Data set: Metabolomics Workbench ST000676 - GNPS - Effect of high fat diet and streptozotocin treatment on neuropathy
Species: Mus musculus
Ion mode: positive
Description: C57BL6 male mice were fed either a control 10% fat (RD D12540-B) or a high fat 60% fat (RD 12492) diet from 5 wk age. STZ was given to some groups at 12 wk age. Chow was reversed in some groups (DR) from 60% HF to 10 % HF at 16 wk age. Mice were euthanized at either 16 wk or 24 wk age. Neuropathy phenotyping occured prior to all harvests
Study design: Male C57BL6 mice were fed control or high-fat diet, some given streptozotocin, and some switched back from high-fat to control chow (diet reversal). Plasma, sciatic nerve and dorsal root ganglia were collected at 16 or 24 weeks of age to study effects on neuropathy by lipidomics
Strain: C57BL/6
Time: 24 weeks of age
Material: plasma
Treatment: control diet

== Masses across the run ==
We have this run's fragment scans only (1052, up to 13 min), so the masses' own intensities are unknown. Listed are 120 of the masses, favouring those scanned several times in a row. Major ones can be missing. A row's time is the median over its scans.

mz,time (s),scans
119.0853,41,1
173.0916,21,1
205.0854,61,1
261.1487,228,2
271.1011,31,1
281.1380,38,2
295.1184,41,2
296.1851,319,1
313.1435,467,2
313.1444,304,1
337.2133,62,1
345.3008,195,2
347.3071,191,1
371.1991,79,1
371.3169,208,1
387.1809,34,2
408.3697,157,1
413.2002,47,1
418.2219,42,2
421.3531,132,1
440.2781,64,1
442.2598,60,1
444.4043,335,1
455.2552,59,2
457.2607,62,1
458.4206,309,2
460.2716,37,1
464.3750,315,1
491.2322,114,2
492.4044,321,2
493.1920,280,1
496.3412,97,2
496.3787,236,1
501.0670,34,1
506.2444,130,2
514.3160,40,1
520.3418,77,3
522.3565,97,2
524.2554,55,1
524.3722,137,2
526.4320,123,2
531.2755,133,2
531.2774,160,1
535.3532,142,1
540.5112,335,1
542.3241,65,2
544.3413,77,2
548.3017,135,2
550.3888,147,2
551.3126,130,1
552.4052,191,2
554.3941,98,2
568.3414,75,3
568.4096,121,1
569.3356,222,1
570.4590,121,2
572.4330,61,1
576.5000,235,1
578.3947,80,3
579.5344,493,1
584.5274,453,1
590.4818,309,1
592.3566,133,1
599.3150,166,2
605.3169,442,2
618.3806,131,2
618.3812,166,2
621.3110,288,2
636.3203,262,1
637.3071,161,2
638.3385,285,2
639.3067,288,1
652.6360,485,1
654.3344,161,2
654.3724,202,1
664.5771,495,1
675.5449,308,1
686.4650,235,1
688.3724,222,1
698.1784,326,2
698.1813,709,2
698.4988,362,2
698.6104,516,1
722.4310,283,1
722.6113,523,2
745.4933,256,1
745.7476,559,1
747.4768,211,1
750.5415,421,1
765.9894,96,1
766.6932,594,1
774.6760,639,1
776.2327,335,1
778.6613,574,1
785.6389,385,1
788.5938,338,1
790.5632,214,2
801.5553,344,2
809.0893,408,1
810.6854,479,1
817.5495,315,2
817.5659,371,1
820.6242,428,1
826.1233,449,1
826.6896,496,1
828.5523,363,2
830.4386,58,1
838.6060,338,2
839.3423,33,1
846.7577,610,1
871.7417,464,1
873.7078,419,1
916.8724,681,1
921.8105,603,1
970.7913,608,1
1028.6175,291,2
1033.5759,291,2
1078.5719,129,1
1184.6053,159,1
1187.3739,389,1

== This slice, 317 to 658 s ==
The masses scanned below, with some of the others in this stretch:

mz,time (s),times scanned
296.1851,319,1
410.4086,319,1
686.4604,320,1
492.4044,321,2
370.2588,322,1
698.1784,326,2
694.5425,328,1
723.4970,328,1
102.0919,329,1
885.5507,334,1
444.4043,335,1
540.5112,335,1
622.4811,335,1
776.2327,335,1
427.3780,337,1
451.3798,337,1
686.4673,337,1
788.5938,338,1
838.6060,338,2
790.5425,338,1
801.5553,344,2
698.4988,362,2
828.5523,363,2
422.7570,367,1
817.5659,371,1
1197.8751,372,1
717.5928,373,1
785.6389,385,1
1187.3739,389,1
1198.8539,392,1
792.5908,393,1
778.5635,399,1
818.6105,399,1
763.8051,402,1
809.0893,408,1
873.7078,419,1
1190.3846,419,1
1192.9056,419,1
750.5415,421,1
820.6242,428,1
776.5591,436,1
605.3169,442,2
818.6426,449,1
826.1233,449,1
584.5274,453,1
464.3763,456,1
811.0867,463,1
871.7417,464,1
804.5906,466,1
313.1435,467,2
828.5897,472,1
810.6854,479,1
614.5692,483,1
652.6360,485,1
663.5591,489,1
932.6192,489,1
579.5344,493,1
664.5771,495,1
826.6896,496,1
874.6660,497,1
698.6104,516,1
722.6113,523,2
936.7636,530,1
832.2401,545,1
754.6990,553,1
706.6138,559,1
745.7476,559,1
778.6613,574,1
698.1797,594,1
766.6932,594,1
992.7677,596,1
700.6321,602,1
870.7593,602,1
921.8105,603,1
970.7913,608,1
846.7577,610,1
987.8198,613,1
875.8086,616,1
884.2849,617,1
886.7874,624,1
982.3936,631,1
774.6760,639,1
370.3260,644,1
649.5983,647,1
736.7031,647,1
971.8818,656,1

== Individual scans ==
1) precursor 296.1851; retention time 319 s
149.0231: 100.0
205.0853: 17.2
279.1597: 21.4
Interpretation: Tentatively Dibutyl phthalate, CCCCOC(=O)c1ccccc1C(=O)OCCCC or a related isomer (C16H22O4, [M+NH4]+). (p = 0.53). Class: Benzene and substituted derivatives.
Annotated peaks: 279.1597: C16H23O4+; 149.0231: C8H5O3+

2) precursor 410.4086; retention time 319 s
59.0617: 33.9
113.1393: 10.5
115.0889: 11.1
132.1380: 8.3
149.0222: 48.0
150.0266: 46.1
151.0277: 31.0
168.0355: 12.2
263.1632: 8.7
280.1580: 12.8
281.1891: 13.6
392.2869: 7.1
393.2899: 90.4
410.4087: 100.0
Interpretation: Ion formula probably C25H52N3O+. This scan alone may not settle the call. Some main peaks are unassigned, so the spectrum may be mixed.

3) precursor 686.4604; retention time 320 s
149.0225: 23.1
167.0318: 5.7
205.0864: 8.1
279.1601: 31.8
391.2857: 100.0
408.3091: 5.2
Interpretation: Ion formula probably C40H64NO8+. This ion alone may not settle the call. (p = 0.68).
Annotated peaks: 408.3091: C24H42NO4+; 391.2857: C24H39O4+; 279.1601: C16H23O4+; 205.0864: C12H13O3+; 149.0225: C8H5O3+

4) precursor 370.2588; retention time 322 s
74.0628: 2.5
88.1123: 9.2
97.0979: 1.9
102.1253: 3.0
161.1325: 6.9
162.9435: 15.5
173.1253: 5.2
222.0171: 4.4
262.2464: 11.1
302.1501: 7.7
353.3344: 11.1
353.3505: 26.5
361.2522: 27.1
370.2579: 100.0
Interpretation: By mass alone: 161.1325 C12H17+, 88.1123 C5H14N+. Formula: undetermined. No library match.

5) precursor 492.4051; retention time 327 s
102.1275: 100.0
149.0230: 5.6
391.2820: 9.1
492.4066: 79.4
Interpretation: Ion formula probably C30H54NO4+. (p = 0.81).
Annotated peaks: 492.4066: C30H54NO4+ precursor; 391.2820: C24H39O4+; 149.0230: C8H5O3+

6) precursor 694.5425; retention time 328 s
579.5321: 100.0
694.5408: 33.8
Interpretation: Ion formula probably C37H77NO8P+. This scan alone may not settle the call.

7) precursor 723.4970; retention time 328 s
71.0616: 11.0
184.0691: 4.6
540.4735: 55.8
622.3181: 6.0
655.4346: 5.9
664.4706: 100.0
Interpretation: Ion formula probably C39H73NaO8P+. This ion alone may not settle the call.

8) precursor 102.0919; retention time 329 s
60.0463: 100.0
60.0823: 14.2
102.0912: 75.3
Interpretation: Ion formula probably C5H12NO+.

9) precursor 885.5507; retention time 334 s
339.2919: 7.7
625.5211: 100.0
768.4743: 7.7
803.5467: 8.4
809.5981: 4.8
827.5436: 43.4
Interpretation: Likely formula C47H81O13P ([M+H]+, ion C47H82O13P+). (p = 0.82). Class: Glycerophospholipids.
Annotated peaks: 827.5436: C45H80O11P+; 625.5211: C41H69O4+

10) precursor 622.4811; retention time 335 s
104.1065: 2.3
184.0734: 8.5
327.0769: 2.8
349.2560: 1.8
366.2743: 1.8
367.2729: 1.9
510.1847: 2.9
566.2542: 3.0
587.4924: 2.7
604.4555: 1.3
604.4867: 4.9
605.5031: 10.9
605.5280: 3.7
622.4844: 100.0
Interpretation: Ion formula probably C33H69NO7P+.

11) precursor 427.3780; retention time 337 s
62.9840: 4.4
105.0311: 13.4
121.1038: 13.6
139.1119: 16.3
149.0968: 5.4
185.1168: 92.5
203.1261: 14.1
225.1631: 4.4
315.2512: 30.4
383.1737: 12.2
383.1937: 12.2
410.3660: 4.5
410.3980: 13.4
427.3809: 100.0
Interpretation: Likely formula C26H50O4 ([M+H]+, ion C26H51O4+). (p = 0.90). Class: Fatty Acyls. This scan alone may not settle the call.
Candidates for C26H50O4 [M+H]+, with the chance of each: Dioctyl sebacate, CCCCCCCCOC(=O)CCCCCCCCC(=O)OCCCCCCCC, p=8%; bis (2ethylhexyl) sebacate, CCCCC(CC)COC(=O)CCCCCCCCC(=O)OCC(CC)CCCC, p=6%; other, p=86%
Annotated peaks: 427.3809: C26H51O4+ precursor; 315.2512: C18H35O4+; 185.1168: C10H17O3+; 149.0968: C10H13O+; 139.1119: C9H15O+

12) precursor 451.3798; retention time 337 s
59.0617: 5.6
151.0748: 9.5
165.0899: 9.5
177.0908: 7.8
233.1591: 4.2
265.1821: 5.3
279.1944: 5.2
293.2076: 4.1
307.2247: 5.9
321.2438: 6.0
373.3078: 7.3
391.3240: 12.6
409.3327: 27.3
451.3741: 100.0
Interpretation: Neutral losses: C3H6 to 409.3327. Formula: undetermined. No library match.

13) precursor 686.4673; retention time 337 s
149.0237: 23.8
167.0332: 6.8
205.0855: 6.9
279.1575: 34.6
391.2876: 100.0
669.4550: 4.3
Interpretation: Ion formula probably C40H64NO8+. This ion alone may not settle the call. (p = 0.61).
Annotated peaks: 391.2876: C27H37NO+•; 279.1575: C16H23O4+; 205.0855: C12H13O3+; 167.0332: C8H7O4+; 149.0237: C8H5O3+

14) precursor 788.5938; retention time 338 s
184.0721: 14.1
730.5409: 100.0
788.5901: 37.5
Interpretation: Ion formula probably C42H83N3O8P+. (p = 0.58).
Candidates for C42H82N3O8P [M+H]+, with the chance of each: CCCCCCCCCCCCCCCC(=O)OCC(COP(=O)([O-])OCC[N+](C)(C)C)OC(=O)CCCCCCCCCCCCC1(CCCC)N=N1, p=14%; CCCCCCCCCCCCCCCCCC(=O)OCC(COP(=O)([O-])OCC[N+](C)(C)C)OC(=O)CCCCCCCCCCC1(CCCC)N=N1, p=5%; CCCCCCCCCCCCCCCCCC(=O)OCC(COP(=O)([O-])OCC[N+](C)(C)C)OC(=O)CCCCC1(CCCCCCCCCC)N=N1, p=3%; other, p=78%
Annotated peaks: 788.5901: C42H83N3O8P+ precursor; 730.5409: C40H77NO8P+

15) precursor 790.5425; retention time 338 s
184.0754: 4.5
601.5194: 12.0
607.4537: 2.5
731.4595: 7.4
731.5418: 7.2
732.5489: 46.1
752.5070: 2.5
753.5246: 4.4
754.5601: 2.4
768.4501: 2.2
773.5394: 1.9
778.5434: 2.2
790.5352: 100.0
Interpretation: Ion formula probably C43H78NNaO8P+. This scan alone may not settle the call.

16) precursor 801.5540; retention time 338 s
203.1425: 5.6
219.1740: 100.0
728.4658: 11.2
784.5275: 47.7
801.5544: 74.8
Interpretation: Tentatively Irganox 3114, CC(C)(C)c1cc(Cn2c(=O)n(Cc3cc(C(C)(C)C)c(O)c(C(C)(C)C)c3)c(=O)n(Cc3cc(C(C)(C)C)c(O)c(C(C)(C)C)c3)c2=O)cc(C(C)(C)C)c1O (C48H69N3O6, [M+NH4]+). (p = 0.66).
Candidates for C48H69N3O6 [M+NH4]+, with the chance of each: Irganox 3114, CC(C)(C)c1cc(Cn2c(=O)n(Cc3cc(C(C)(C)C)c(O)c(C(C)(C)C)c3)c(=O)n(Cc3cc(C(C)(C)C)c(O)c(C(C)(C)C)c3)c2=O)cc(C(C)(C)C)c1O, p=66%; other, p=34%
Annotated peaks: 801.5544: C48H73N4O6+ precursor; 784.5275: C48H70N3O6+; 728.4658: C44H62N3O6+; 219.1740: C15H23O+; 203.1425: C14H19O+

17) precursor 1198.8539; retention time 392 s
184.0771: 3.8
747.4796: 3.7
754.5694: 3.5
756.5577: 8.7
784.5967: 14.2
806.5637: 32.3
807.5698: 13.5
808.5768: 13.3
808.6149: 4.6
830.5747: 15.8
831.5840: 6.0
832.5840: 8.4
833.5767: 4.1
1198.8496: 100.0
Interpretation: Ion formula probably C63H112N11O11+. (p = 0.63)

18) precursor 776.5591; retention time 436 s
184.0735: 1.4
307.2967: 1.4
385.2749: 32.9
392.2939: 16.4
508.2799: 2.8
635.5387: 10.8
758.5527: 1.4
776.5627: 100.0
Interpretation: Tentatively the lipid PE O-40:7 (C45H78NO7P, [M+H]+). (p = 0.51).
Annotated peaks: 776.5627: C45H79NO7P+ precursor; 758.5527: C45H77NO6P+; 635.5387: C43H71O3+; 508.2799: C27H43NO6P+; 385.2749: C25H37O3+; 184.0735: C5H15NO4P+

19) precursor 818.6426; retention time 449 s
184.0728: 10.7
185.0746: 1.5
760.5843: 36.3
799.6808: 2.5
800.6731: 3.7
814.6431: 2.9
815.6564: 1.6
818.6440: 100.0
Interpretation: Ion formula probably C47H90NNaO6P+. This ion alone may not settle the call.

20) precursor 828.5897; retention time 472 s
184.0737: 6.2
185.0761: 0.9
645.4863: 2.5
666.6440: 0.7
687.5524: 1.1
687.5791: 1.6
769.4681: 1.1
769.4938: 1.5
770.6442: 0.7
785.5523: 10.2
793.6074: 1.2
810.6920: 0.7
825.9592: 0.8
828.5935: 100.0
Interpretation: Ion formula probably C47H84NNaO7P+. This ion alone may not settle the call.

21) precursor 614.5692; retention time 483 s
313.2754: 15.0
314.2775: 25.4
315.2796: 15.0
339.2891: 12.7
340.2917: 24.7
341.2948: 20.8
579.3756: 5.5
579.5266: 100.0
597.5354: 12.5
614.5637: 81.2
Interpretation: Ion formula probably C37H74NO5+. What was isolated is the M+2 isotope of that ion.

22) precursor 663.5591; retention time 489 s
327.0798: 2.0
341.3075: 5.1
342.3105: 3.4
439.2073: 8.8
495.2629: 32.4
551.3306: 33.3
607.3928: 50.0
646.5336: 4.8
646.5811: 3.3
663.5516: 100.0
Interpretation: Ion formula probably C41H75O6+. This ion alone may not settle the call.

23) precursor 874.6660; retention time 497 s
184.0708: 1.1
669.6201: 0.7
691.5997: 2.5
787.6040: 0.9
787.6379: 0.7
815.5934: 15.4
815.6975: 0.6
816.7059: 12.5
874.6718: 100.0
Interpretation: Tentatively the lipid PC O-42:4 (C50H94NO7P, [M+Na]+). (p = 0.65).
Annotated peaks: 874.6718: C50H94NNaO7P+ precursor; 815.5934: C47H85NaO7P+; 787.6040: C48H84O6P+; 669.6201: C45H81O3+

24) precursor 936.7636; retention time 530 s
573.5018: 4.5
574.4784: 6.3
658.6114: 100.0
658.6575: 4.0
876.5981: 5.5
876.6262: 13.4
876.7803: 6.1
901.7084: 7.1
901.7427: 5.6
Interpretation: Ion formula probably C59H102NO7+. This scan alone may not settle the call. (p = 0.72).
Annotated peaks: 658.6114: C43H80NO3+; 573.5018: C41H65O+

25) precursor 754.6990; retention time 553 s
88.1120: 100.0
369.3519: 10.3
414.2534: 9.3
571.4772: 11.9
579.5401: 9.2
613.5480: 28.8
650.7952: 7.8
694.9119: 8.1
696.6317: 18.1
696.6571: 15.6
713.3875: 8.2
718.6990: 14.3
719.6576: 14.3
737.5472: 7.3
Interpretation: Composition C46H92NO6+; not identified further. (p = 0.95). Class: Glycerolipids. This scan alone may not settle the call.
Annotated peaks: 719.6576: C46H87O5+; 369.3519: C27H45+

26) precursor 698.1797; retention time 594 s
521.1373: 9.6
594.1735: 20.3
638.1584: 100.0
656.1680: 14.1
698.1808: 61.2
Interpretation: Neutral losses: C2H2O to 656.1680, C2H4O2 to 638.1584. Formula: undetermined. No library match.

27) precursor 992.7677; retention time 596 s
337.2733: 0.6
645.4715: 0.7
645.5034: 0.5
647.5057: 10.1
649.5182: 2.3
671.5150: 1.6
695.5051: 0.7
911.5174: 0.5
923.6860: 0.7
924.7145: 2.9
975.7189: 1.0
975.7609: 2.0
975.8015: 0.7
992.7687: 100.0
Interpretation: Ion formula probably C65H102NO6+. (p = 0.73).
Annotated peaks: 992.7687: C65H102NO6+ precursor; 975.7609: C65H101NO5+•; 924.7145: C61H96O6+•; 695.5051: C47H67O4+; 671.5150: C49H67O+; 649.5182: C43H69O4+; 645.5034: C47H65O+; 337.2733: C21H37O3+

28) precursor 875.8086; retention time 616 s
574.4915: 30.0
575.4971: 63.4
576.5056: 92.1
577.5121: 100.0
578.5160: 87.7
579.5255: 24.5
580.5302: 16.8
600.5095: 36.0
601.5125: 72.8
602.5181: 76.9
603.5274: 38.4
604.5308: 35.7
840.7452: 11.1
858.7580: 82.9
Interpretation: Ion formula probably C56H107O6+. This ion alone may not settle the call.

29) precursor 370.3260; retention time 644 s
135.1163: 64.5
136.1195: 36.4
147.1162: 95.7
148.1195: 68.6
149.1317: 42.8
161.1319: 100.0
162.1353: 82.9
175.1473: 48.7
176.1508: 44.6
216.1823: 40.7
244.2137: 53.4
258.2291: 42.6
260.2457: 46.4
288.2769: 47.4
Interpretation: By mass alone: 161.1319 C12H17+, 149.1317 C11H17+, 147.1162 C11H15+, 135.1163 C10H15+. Formula: undetermined. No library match.

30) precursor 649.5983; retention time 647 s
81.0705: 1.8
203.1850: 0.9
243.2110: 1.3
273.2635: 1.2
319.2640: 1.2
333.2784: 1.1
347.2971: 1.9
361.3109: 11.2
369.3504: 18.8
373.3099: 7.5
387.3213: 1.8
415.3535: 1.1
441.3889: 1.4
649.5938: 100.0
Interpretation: Tentatively the lipid CE 18:2 (C45H76O2, [M+H]+). (p = 0.55).
Annotated peaks: 649.5938: C45H77O2+ precursor; 373.3099: C25H41O2+; 369.3504: C27H45+; 361.3109: C24H41O2+; 333.2784: C22H37O2+; 319.2640: C21H35O2+; 243.2110: C18H27+; 81.0705: C6H9+

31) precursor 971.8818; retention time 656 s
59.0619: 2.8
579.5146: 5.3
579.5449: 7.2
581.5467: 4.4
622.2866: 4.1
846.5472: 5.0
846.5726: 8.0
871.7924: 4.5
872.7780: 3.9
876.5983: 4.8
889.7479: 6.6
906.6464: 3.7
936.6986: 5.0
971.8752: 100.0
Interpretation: Ion formula probably C61H115N2O6+. This ion alone may not settle the call.

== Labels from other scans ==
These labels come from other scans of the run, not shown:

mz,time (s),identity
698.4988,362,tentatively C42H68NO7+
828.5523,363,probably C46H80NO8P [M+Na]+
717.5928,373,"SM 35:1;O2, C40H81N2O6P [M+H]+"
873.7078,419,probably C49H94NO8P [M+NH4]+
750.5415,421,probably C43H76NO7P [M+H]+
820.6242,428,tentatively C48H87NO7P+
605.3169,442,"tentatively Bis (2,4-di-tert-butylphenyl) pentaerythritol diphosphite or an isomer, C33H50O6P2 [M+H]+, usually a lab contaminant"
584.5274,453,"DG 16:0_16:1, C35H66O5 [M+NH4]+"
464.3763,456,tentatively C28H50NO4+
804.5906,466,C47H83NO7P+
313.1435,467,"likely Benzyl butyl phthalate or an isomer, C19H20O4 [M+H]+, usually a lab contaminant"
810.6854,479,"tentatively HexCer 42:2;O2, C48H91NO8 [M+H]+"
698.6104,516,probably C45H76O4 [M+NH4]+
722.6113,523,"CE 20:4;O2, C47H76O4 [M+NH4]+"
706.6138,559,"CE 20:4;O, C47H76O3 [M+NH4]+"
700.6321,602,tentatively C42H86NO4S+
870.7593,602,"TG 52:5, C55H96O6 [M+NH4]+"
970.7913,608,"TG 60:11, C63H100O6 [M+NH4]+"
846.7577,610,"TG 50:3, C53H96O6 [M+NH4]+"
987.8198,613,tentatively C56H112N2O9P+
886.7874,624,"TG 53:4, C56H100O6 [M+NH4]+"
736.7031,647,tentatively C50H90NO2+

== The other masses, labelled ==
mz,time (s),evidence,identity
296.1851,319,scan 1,"tentatively Dibutyl phthalate or an isomer, C16H22O4 [M+NH4]+, usually a lab contaminant"
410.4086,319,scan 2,tentatively C25H52N3O+ (the spectrum may be mixed)
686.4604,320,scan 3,tentatively C40H64NO8+
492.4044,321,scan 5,tentatively C30H54NO4+
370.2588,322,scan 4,unassigned
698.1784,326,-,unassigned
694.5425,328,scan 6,tentatively C37H77NO8P+
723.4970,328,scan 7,tentatively C39H73NaO8P+
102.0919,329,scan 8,tentatively C5H12NO+
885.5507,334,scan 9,probably C47H81O13P [M+H]+
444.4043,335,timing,probably [M+NH4]+ of the molecule that gives 427.3780 (C26H50O4)
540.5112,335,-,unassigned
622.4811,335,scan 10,tentatively C33H69NO7P+
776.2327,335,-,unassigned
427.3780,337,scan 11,probably C26H50O4 [M+H]+
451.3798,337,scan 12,unassigned
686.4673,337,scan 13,tentatively C40H64NO8+
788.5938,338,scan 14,tentatively C42H83N3O8P+
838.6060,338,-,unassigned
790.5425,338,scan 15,tentatively C43H78NNaO8P+
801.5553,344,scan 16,"tentatively Irganox 3114, C48H69N3O6 [M+NH4]+, usually a lab contaminant"
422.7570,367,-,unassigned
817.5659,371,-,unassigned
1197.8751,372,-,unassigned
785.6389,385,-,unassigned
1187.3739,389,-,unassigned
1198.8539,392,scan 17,tentatively C63H112N11O11+
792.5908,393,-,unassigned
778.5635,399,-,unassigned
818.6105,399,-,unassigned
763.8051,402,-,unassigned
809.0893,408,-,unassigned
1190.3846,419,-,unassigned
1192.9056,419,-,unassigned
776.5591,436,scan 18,"tentatively PE O-40:7, C45H78NO7P [M+H]+"
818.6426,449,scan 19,tentatively C47H90NNaO6P+
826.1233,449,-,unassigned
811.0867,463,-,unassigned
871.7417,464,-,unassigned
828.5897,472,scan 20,tentatively C47H84NNaO7P+
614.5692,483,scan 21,perhaps an isotope peak of C37H74NO5+
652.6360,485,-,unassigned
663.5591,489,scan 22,tentatively C41H75O6+
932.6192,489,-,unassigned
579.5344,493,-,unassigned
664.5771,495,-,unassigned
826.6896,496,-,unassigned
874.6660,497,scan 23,"tentatively PC O-42:4, C50H94NO7P [M+Na]+"
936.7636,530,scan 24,tentatively C59H102NO7+
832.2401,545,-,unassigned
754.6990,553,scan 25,probably C46H92NO6+
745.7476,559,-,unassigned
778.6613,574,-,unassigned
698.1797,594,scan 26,unassigned
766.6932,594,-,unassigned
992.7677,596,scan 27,tentatively C65H102NO6+
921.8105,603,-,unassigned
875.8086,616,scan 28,tentatively C56H107O6+
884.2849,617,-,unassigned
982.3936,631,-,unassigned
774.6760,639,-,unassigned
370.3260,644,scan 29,unassigned
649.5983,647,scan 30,"tentatively CE 18:2, C45H76O2 [M+H]+"
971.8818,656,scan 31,tentatively C61H115N2O6+

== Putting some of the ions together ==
- At 337 s, 2 masses probably come from one molecule, C26H50O4: 427.3780 [M+H]+ and 444.4043 [M+NH4]+.